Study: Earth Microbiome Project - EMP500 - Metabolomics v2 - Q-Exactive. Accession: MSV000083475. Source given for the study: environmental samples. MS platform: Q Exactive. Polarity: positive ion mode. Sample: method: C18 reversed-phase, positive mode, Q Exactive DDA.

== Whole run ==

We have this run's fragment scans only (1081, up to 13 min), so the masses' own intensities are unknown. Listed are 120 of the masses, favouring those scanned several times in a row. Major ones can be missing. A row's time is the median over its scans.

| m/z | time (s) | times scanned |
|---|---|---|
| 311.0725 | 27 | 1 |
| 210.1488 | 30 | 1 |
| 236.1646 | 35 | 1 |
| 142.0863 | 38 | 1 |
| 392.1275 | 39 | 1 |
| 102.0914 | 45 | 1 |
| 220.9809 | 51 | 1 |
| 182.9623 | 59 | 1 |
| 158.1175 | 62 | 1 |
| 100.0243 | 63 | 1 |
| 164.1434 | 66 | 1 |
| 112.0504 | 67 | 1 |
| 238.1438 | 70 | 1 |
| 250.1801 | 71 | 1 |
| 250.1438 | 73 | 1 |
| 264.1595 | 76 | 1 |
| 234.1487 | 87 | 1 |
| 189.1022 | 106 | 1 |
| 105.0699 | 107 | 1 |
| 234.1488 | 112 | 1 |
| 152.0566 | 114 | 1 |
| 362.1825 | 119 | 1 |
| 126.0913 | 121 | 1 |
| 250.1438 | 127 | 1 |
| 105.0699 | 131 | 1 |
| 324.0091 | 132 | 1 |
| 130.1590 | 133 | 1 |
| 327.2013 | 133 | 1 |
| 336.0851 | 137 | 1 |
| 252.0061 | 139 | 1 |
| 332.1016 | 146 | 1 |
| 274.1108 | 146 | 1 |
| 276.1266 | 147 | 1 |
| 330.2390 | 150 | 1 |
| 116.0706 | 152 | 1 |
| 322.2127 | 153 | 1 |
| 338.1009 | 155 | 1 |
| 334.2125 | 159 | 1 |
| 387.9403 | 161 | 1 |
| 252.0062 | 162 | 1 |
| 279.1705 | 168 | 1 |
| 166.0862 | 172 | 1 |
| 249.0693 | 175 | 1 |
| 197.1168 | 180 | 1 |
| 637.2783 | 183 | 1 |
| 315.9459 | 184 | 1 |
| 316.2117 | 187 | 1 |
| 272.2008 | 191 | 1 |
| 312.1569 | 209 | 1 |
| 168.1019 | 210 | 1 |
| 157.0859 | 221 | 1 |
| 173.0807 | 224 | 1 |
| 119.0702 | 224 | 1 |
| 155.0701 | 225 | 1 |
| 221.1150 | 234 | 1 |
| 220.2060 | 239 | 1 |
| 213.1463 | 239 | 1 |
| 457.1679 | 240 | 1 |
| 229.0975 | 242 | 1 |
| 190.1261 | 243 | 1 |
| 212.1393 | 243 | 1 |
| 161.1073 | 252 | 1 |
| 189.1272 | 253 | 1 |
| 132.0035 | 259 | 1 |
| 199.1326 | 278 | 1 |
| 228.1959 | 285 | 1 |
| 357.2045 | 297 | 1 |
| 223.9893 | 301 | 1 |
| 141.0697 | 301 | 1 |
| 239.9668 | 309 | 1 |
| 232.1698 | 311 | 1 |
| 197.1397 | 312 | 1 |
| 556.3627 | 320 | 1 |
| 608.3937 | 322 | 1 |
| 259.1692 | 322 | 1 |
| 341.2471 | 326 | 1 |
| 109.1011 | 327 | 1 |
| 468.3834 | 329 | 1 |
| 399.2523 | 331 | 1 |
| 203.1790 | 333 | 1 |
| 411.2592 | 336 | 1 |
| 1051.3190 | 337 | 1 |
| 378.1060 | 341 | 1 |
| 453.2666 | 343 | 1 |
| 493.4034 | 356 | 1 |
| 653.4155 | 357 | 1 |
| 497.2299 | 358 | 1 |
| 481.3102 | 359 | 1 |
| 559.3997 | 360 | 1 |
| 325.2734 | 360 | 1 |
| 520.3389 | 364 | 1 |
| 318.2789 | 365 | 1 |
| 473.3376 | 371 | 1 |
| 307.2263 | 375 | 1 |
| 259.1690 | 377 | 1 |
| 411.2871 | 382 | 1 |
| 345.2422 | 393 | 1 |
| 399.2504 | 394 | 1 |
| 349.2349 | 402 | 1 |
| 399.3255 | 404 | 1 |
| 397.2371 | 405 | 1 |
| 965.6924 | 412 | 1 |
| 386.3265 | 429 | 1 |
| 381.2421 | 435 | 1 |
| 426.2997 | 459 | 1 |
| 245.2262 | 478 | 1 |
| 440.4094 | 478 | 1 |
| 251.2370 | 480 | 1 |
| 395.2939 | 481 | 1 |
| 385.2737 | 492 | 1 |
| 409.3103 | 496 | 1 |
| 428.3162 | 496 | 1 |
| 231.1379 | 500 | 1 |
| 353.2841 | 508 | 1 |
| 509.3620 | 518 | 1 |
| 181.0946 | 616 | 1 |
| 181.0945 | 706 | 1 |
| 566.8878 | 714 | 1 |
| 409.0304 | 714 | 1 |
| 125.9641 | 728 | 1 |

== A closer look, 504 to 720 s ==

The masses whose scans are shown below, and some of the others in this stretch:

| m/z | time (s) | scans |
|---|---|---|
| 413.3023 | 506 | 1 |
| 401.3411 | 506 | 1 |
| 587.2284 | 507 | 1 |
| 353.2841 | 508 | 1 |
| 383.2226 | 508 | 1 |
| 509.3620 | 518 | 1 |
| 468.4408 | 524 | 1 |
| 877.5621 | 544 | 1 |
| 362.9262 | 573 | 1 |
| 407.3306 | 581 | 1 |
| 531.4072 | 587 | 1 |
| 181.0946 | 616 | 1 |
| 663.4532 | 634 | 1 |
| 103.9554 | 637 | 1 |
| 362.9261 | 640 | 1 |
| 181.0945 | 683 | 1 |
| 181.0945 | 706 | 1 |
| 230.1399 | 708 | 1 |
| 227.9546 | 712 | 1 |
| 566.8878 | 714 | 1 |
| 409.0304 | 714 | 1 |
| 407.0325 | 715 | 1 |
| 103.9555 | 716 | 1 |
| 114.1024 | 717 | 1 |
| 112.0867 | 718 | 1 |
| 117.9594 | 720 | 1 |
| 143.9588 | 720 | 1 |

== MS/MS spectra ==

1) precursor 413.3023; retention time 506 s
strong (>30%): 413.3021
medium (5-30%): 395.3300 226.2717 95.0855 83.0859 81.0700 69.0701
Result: Ion formula C25H42NaO3+; adduct and structure open. Another ion of the same compound would help confirm this.
Peak formulas, by exact mass: 69.0701: C5H9+; 81.0700: C6H9+; 83.0859: C6H11+; 95.0855: C7H11+; 413.3021: C25H42NaO3+ (precursor)

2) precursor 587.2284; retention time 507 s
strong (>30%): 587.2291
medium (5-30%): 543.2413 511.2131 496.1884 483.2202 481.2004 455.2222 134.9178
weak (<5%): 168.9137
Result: Ion formula probably C35H31N4O5+. A better scan would help confirm this.
Peak formulas, by exact mass: 483.2202: C34H29NO2+•; 496.1884: C32H24N4O2+•; 511.2131: C33H27N4O2+ (loss of C2H4O3); 587.2291: C35H31N4O5+ (precursor)
Possible structures for C35H30N4O5 [M+H]+ (probability): C=CC1=C(C)c2cc3[nH]c(c(C=CC(=O)O)c3C)c3c4nc(cc5[nH]c(cc1n2)c(C)c5C=C)C(C)=C4C(=O)C3C(=O)OC (27%); not listed (73%)

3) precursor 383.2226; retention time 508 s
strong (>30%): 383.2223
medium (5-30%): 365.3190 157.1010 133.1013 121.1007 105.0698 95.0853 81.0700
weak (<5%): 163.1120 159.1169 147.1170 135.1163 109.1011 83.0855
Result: Ion formula probably C24H31O4+. A better scan would help confirm this.
Peak formulas, by exact mass: 81.0700: C6H9+; 83.0855: C6H11+; 95.0853: C7H11+; 105.0698: C8H9+; 109.1011: C8H13+; 121.1007: C9H13+; 133.1013: C10H13+; 135.1163: C10H15+; 147.1170: C11H15+; 157.1010: C12H13+; 159.1169: C12H15+; 163.1120: C11H15O+; 383.2223: C24H31O4+ (precursor)

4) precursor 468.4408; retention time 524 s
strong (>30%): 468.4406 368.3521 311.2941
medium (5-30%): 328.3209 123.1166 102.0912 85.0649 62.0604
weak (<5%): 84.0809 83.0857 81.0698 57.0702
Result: Likely CCCCCCCCCCCCCCCCCC(=O)OCCN1C(C)(C)CC(O)CC1(C)C or a close isomer (C29H57NO3, [M+H]+).
Peak formulas, by exact mass: 57.0702: C4H9+; 62.0604: C2H8NO+; 81.0698: C6H9+; 84.0809: C5H10N+; 85.0649: C5H9O+; 102.0912: C5H12NO+; 123.1166: C9H15+; 311.2941: C20H39O2+; 328.3209: C20H42NO2+; 368.3521: C23H46NO2+; 468.4406: C29H58NO3+ (precursor)

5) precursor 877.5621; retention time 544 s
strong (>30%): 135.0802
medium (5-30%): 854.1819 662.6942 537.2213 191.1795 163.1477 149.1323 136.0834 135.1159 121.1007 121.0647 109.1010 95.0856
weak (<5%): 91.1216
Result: Fragments with one fitting formula: 163.1477 C12H19+, 149.1323 C11H17+, 135.0802 C9H11O+, 121.1007 C9H13+, 121.0647 C8H9O+, 109.1010 C8H13+, 95.0856 C7H11+.

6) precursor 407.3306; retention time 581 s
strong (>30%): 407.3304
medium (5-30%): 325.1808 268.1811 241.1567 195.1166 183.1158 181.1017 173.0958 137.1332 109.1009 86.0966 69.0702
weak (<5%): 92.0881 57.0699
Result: Fragments with one fitting formula: 109.1009 C8H13+, 86.0966 C5H12N+, 69.0702 C5H9+, 57.0699 C4H9+. Often a marker: 86.0966 (leucine or isoleucine immonium); isomers are possible.

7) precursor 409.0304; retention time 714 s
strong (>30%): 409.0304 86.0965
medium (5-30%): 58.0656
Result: Tentative formulas, best first: C11H15N4O9P2+, score 0.72; C20H13N2O4S2+, score 0.09. If right, neutral C11H14N4O9P2, [M+H]+. Under C11H15N4O9P2+: fragment formulas: 86.0965 C5H12N+, 58.0656 C3H8N+.

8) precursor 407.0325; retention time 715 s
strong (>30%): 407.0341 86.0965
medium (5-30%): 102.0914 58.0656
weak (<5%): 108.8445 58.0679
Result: [M+H]+ of C15H24Br2N2O; a weak lead is Aplysamine-1, CN(C)CCCOc1c(Br)cc(CCN(C)C)cc1Br or something close to it.
Peak formulas, by exact mass: 58.0656: C3H8N+; 86.0965: C5H12N+; 102.0914: C5H12NO+; 407.0341: C15H25Br2N2O+ (precursor)
Possible structures for C15H24Br2N2O [M+H]+ (probability): Aplysamine-1, CN(C)CCCOc1c(Br)cc(CCN(C)C)cc1Br (38%); CCC(N)Cc1cc(Br)c(OCCCN(C)C)c(Br)c1 (7%); CNCCCc1cc(Br)c(OCCCN(C)C)c(Br)c1 (in silico) (6%); not listed (49%)

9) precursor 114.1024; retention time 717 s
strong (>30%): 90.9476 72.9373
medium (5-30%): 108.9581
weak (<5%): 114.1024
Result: Ion formula probably C5H12N3+. Some main peaks are unassigned, so the spectrum may be mixed.

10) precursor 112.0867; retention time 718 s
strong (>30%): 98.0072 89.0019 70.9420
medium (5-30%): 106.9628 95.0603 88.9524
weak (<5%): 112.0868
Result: Ion formula probably C5H10N3+. This spectrum alone may not be enough to confirm it. Some main peaks are unassigned, so the spectrum may be mixed.

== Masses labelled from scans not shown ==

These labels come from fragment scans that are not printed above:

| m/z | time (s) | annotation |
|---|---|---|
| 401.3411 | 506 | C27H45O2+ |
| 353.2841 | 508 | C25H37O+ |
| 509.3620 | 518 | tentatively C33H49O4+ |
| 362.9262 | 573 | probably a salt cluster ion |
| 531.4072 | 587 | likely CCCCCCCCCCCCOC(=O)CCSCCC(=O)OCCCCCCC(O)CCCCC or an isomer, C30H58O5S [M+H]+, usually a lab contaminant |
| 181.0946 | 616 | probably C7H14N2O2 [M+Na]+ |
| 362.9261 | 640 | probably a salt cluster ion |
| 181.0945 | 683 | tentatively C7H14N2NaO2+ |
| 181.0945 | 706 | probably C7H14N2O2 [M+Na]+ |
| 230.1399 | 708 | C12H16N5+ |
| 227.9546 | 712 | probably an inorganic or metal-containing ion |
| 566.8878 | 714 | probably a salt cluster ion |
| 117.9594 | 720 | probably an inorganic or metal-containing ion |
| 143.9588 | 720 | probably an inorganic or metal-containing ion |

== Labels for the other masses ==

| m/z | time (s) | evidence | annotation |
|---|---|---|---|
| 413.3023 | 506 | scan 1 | probably C25H42NaO3+ |
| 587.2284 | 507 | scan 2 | tentatively C35H31N4O5+ |
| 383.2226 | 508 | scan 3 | tentatively C24H31O4+ |
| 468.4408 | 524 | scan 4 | likely CCCCCCCCCCCCCCCCCC(=O)OCCN1C(C)(C)CC(O)CC1(C)C or an isomer, C29H57NO3 [M+H]+, usually a lab contaminant |
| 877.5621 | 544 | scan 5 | not assigned |
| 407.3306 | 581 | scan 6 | not assigned |
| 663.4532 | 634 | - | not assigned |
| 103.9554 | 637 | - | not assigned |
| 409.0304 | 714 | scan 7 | not assigned |
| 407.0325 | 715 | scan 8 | tentatively Aplysamine-1 or an isomer, C15H24Br2N2O [M+H]+ |
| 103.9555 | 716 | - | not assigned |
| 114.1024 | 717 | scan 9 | tentatively C5H12N3+ (the spectrum may be mixed) |
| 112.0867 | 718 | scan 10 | tentatively C5H10N3+ (the spectrum may be mixed) |